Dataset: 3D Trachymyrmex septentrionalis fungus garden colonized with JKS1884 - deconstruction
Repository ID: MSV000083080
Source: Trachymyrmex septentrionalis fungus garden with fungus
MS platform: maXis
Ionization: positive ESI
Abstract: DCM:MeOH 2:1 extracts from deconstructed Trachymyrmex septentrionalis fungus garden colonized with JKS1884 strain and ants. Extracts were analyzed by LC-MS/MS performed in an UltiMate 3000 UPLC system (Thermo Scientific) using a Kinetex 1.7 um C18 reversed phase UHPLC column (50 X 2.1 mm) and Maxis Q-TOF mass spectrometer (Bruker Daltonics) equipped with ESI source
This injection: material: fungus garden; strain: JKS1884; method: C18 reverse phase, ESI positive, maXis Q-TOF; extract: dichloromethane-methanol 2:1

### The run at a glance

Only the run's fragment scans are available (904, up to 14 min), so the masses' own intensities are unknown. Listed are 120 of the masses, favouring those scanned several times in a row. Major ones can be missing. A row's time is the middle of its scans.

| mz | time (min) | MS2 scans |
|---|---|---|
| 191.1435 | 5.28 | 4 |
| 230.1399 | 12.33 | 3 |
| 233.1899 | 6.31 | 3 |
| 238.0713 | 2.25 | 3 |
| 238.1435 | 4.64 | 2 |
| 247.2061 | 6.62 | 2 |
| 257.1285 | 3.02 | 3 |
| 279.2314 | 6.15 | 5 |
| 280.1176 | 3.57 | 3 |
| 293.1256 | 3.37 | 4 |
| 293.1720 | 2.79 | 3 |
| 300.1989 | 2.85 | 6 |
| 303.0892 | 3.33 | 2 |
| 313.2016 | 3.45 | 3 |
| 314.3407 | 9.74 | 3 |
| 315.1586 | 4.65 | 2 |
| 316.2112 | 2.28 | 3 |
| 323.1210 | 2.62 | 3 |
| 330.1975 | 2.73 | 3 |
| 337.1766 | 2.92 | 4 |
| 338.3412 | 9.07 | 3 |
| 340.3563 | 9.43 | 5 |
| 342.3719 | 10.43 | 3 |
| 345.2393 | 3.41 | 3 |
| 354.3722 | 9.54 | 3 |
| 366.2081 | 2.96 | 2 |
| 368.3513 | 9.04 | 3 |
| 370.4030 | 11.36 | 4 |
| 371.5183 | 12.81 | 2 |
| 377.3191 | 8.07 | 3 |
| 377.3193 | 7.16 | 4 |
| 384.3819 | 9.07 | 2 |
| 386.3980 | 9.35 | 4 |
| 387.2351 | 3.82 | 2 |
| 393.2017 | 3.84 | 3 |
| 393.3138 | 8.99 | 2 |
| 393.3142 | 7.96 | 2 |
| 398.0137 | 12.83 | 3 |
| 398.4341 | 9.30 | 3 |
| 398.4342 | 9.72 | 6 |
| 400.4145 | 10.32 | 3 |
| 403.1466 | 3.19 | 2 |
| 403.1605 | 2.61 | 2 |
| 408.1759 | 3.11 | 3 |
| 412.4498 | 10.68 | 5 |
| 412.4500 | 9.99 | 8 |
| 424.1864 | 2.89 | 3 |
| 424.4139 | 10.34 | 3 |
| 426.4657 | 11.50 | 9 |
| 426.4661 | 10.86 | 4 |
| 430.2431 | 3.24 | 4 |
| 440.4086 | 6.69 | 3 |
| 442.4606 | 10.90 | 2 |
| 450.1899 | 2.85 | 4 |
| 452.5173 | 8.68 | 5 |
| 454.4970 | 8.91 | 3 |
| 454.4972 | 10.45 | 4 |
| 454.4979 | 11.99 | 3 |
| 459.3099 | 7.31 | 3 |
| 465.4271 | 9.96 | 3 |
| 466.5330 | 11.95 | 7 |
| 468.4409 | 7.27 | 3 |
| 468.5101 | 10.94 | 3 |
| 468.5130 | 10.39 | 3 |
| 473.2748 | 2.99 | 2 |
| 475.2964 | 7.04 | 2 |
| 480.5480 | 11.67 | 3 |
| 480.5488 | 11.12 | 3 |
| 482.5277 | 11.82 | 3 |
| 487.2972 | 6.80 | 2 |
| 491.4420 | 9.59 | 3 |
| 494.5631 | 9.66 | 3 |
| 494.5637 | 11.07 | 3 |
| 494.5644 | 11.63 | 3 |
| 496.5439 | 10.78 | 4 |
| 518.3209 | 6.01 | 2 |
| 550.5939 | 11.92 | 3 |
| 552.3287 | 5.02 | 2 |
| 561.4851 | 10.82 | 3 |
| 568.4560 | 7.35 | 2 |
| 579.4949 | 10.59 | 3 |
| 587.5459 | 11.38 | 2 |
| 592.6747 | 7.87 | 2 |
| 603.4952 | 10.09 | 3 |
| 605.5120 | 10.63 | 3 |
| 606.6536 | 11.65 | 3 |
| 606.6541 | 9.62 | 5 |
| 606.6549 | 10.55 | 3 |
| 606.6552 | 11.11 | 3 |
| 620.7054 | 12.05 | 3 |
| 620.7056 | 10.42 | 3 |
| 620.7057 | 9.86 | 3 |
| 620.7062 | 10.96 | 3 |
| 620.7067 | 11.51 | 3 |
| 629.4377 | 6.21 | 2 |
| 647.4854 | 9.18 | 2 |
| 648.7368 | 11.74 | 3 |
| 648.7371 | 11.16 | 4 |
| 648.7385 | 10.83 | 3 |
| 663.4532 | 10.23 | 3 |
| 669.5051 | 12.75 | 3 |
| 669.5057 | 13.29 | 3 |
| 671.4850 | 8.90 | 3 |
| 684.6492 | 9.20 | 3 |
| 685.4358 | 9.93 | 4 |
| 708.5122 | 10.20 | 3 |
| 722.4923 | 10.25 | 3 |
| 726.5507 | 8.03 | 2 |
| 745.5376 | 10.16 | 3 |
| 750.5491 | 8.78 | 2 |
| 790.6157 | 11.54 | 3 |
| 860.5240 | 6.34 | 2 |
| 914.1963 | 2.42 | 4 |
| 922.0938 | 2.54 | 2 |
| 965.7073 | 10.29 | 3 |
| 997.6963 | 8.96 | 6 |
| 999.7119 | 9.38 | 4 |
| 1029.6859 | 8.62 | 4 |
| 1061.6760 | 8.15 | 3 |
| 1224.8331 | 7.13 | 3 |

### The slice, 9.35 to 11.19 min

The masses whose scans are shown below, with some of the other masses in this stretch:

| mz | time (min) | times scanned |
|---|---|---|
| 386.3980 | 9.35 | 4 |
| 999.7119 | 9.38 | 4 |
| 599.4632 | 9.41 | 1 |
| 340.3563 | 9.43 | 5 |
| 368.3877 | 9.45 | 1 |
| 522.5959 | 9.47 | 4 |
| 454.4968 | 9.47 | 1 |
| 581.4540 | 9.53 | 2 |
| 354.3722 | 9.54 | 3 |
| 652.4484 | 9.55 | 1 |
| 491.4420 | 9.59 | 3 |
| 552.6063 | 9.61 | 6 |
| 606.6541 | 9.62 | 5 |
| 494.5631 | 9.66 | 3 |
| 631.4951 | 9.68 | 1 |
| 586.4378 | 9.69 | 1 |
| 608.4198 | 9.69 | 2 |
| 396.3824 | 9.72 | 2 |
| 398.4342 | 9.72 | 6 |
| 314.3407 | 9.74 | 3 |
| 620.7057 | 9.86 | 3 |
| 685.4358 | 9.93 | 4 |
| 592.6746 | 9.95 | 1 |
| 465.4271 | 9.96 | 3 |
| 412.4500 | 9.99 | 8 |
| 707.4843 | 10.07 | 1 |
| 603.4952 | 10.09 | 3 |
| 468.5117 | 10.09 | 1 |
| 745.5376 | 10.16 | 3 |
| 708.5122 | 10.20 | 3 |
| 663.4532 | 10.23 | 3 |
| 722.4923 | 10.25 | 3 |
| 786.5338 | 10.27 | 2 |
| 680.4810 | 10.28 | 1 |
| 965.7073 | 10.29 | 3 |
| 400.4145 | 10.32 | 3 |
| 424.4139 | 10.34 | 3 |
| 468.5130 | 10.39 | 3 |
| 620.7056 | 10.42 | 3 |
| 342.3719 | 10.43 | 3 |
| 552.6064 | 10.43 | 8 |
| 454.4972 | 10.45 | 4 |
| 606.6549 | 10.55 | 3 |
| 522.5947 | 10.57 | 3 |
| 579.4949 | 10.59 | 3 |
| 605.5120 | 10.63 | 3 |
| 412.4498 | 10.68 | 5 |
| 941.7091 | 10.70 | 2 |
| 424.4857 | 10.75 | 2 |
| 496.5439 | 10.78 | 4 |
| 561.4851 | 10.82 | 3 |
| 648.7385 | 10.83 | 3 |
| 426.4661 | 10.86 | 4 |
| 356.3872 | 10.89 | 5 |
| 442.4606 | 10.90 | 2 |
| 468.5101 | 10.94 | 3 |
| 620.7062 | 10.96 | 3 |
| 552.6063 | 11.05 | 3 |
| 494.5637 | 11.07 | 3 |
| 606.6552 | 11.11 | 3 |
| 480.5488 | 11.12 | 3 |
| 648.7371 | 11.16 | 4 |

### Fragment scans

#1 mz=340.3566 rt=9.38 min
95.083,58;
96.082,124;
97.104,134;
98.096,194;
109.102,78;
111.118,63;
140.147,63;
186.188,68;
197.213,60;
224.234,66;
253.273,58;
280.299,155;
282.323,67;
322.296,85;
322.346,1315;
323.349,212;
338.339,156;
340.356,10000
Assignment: Tentative formulas, best first: C22H46NO+, score 0.91. If right, neutral C22H45NO, [M+H]+. Under C22H46NO+: assigned product ions: 322.346 C22H44N+, 280.299 C19H38N+, 98.096 C6H12N+.

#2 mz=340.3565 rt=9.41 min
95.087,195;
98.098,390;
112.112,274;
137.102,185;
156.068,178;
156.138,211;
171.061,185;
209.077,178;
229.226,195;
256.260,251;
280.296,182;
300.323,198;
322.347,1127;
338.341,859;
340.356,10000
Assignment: The ion is C22H46NO+.

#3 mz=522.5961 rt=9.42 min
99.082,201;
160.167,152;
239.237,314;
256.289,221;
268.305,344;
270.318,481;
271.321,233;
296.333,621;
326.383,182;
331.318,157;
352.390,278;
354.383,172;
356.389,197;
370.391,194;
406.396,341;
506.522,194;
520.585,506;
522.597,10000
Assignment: The ion is C36H76N+.

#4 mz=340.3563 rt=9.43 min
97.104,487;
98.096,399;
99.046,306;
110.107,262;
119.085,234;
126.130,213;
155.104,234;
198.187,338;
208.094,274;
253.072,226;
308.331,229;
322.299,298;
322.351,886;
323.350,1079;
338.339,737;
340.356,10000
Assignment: The ion is C22H46NO+. This scan alone may not settle the call.

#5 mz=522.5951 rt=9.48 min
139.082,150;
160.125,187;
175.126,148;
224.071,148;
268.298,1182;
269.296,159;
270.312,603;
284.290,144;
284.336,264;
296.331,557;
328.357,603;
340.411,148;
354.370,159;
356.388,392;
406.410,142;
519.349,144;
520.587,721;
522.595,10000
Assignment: Ion formula probably C36H76N+.

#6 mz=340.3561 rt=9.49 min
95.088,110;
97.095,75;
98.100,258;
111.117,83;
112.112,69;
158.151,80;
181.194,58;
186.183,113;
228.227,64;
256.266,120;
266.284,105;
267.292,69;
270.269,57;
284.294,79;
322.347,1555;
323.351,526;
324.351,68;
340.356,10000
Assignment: Likely formula C22H45NO ([M+H]+, ion C22H46NO+). (p = 0.88).
Candidates for C22H45NO [M+H]+, with the chance of each:
2-[[(Z)-icos-11-enyl]amino]ethanol, CCCCCCCCC=CCCCCCCCCCCNCCO, p=28%
3-(nonadec-1-enylamino)propan-1-ol, CCCCCCCCCCCCCCCCCC=CNCCCO, p=6%
CCCCCCCCCCCCCCCCC1CCC(O)C(C)N1 (in silico), p=3%
none of these, p=63%
Assigned peaks:
111.117 C8H15+
112.112 C7H14N+
266.284 C18H36N+ loss of C4H10O
284.294 C18H38NO+ loss of C4H8
322.347 C22H44N+ loss of H2O
340.356 C22H46NO+ (precursor)

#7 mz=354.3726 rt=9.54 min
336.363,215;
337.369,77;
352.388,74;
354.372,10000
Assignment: The ion is C23H48NO+. (p = 0.99).
Assigned peaks:
336.363 C23H46N+ loss of H2O
354.372 C23H48NO+ (precursor)

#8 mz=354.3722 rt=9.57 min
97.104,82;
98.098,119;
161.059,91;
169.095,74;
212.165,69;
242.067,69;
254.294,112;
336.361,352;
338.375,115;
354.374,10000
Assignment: Ion formula probably C23H48NO+.

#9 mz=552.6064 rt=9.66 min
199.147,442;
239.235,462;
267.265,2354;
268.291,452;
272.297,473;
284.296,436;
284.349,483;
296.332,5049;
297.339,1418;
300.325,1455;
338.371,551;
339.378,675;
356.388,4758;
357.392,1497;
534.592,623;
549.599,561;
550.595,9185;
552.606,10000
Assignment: Ion formula probably C37H78NO+. This scan alone may not settle the call.

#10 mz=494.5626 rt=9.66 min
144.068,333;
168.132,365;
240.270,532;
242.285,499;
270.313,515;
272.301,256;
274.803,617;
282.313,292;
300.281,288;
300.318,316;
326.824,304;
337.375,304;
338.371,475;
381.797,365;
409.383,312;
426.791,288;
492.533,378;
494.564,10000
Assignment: Ion formula probably C34H72N+. This scan alone may not settle the call.

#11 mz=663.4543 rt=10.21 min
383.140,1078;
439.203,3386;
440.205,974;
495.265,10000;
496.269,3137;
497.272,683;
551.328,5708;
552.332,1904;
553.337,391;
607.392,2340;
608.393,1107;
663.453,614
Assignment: [M+H]+ of Tris(2,4-di-tert-butylphenyl)phosphate (C42H63O4P); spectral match. CC(C)(C)c1ccc(OP(=O)(Oc2ccc(C(C)(C)C)cc2C(C)(C)C)Oc2ccc(C(C)(C)C)cc2C(C)(C)C)c(C(C)(C)C)c1.
Assigned peaks:
383.140 C22H24O4P+
439.203 C26H32O4P+
495.265 C30H40O4P+
551.328 C34H48O4P+
607.392 C38H56O4P+ loss of C4H8
663.453 C42H64O4P+ (precursor)

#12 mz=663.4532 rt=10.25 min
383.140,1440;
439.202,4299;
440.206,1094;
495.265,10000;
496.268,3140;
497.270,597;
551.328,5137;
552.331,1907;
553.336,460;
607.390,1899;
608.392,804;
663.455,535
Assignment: [M+H]+ of Tris(2,4-di-tert-butylphenyl)phosphate (C42H63O4P); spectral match. CC(C)(C)c1ccc(OP(=O)(Oc2ccc(C(C)(C)C)cc2C(C)(C)C)Oc2ccc(C(C)(C)C)cc2C(C)(C)C)c(C(C)(C)C)c1.
Assigned peaks:
383.140 C22H24O4P+
439.202 C26H32O4P+
495.265 C30H40O4P+
551.328 C34H48O4P+
607.390 C38H56O4P+ loss of C4H8
663.455 C42H64O4P+ (precursor)

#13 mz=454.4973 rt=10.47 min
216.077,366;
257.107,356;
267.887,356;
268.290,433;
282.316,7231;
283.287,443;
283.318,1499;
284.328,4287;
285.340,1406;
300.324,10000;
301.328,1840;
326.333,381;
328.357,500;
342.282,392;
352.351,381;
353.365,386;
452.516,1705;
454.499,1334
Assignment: Ion formula probably C30H64NO+. This scan alone may not settle the call.

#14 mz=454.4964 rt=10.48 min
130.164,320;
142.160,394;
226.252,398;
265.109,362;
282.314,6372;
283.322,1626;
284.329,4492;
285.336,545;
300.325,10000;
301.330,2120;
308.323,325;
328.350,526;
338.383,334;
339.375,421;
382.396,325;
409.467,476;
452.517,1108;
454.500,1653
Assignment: Ion formula probably C30H64NO+. This scan alone may not settle the call. (p = 0.74).
Assigned peaks:
282.314 C19H40N+
300.325 C19H42NO+
454.500 C30H64NO+ (precursor)

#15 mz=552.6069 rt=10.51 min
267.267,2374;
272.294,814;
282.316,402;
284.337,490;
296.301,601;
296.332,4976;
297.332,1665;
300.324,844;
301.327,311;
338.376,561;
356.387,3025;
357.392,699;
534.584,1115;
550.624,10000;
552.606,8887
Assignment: Ion formula probably C37H78NO+.

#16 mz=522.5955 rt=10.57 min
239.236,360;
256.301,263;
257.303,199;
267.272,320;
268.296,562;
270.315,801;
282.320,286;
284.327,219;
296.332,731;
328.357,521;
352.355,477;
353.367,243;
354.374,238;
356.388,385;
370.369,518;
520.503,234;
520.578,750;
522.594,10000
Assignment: Unknown.

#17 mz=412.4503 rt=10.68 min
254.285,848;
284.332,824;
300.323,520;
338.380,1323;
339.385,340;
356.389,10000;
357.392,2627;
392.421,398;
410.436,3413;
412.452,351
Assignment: Ion formula probably C27H58NO+. (p = 0.66).
Assigned peaks:
254.285 C17H36N+
284.332 C19H42N+
338.380 C23H48N+ loss of C4H10O
356.389 C23H50NO+ loss of C4H8
412.452 C27H58NO+ (precursor)

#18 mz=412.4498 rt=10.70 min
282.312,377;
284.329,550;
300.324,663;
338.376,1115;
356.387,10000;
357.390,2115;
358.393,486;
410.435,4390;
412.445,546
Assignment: Ion formula probably C27H58NO+. This scan alone may not settle the call.

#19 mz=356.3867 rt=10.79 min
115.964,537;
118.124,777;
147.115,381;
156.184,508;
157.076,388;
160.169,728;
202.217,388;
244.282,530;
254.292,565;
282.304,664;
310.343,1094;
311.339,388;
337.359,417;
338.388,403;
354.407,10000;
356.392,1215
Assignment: Low-mass fragments fit 160.169 C9H22NO+, 118.124 C6H16NO+.

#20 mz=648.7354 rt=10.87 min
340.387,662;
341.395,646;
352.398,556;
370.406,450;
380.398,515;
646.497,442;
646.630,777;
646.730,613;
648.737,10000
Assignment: Ion formula probably C45H94N+. This scan alone may not settle the call.

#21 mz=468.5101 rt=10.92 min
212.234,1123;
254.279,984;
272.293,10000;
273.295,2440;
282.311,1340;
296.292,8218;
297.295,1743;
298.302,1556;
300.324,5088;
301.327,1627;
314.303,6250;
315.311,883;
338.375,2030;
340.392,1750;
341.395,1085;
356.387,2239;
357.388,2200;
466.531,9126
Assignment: No confident match or formula.

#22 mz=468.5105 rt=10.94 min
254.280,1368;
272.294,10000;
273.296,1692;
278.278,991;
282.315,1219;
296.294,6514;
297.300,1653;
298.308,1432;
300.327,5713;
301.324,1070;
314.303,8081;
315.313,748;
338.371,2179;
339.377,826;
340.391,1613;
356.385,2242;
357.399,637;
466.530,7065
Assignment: No confident match or formula.

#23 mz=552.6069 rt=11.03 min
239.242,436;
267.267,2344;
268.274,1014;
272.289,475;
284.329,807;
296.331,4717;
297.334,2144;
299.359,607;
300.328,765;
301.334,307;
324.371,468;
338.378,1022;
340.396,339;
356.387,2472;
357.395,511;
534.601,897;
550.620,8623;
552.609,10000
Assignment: Ion formula probably C37H78NO+.

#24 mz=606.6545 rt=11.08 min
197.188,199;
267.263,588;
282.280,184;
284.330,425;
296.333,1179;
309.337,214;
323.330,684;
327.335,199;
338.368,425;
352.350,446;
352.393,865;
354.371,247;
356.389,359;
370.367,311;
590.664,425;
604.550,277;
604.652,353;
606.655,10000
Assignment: Tentative formulas, best first: C41H84NO+, score 0.42.

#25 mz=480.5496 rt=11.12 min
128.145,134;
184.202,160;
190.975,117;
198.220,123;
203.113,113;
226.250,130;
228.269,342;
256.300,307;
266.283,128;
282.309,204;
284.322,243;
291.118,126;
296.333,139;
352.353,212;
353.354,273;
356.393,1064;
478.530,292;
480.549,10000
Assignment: Ion formula probably C33H70N+.

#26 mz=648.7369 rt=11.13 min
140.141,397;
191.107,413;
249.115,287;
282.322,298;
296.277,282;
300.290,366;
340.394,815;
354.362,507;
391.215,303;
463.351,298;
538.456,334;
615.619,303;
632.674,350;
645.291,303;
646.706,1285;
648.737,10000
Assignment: Ion formula probably C45H94N+. This scan alone may not settle the call.

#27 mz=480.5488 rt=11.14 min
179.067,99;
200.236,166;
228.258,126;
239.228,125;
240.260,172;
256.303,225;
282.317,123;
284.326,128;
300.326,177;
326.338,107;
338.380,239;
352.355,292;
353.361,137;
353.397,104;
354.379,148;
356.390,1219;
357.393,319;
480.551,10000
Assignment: Ion formula probably C33H70N+. This scan alone may not settle the call.

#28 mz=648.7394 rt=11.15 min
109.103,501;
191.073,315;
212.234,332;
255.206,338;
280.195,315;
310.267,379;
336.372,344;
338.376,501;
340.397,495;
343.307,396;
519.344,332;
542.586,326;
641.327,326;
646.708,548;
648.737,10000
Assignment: Ion formula probably C45H94N+. This scan alone may not settle the call.

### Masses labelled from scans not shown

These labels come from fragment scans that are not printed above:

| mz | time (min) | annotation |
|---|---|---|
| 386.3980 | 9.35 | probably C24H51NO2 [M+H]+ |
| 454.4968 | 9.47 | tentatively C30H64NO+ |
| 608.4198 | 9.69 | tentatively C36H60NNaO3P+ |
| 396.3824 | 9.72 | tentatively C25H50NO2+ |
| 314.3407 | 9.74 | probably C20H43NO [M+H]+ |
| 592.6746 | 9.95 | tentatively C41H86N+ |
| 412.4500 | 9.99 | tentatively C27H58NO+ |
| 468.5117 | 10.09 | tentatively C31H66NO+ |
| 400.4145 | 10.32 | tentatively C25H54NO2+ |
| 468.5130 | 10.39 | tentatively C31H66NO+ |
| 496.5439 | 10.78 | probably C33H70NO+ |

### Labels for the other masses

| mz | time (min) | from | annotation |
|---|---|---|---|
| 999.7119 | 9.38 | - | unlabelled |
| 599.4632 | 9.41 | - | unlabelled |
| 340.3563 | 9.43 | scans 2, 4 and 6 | probably C22H45NO [M+H]+ |
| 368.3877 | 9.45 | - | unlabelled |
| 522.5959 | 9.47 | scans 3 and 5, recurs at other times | probably C36H76N+ (perhaps background, or a peak's tail) |
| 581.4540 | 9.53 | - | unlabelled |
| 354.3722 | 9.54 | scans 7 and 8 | C23H48NO+ |
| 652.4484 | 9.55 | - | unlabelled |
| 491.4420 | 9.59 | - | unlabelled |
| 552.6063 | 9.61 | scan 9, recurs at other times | tentatively C37H78NO+ (perhaps background, or a peak's tail) |
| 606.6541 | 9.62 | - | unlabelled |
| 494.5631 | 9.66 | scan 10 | tentatively C34H72N+ |
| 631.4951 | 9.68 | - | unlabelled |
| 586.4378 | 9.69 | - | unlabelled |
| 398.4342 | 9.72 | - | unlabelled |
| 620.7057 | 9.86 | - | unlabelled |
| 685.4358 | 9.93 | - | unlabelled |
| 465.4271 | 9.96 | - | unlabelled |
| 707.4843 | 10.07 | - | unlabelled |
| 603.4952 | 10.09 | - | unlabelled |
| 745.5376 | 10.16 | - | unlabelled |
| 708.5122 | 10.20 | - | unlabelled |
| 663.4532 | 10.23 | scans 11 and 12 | putatively Tris(2,4-di-tert-butylphenyl)phosphate, C42H63O4P [M+H]+, usually a lab contaminant |
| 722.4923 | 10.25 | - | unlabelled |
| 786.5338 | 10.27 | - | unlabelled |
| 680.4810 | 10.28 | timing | probably [M+NH4]+ of the molecule that gives 663.4532 (putatively Tris(2,4-di-tert-butylphenyl)phosphate), usually a lab contaminant |
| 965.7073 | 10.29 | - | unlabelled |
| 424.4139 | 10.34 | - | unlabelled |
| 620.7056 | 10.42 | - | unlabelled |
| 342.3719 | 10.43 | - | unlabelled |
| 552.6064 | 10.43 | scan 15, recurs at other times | tentatively C37H78NO+ (perhaps background, or a peak's tail) |
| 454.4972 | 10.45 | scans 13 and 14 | tentatively C30H64NO+ |
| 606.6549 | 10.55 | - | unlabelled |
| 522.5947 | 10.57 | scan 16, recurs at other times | unlabelled (perhaps background, or a peak's tail) |
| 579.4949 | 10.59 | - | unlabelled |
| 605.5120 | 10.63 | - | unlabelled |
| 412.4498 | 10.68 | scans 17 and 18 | tentatively C27H58NO+ |
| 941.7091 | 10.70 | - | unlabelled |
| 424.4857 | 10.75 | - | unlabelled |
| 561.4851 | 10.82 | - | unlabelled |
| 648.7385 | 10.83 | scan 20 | tentatively C45H94N+ |
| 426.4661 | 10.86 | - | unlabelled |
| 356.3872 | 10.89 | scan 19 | unlabelled |
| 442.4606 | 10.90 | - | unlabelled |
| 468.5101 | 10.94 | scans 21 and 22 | unlabelled |
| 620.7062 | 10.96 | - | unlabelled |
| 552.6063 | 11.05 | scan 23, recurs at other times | tentatively C37H78NO+ (perhaps background, or a peak's tail) |
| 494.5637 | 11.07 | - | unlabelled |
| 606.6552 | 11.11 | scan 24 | unlabelled |
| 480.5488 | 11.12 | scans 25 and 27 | tentatively C33H70N+ |
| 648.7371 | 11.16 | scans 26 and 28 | tentatively C45H94N+ |

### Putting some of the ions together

- At 10.23 min, 2 masses probably come from one molecule, putatively Tris(2,4-di-tert-butylphenyl)phosphate (C42H63O4P), usually a lab contaminant: 663.4532 [M+H]+ and 680.4810 [M+NH4]+.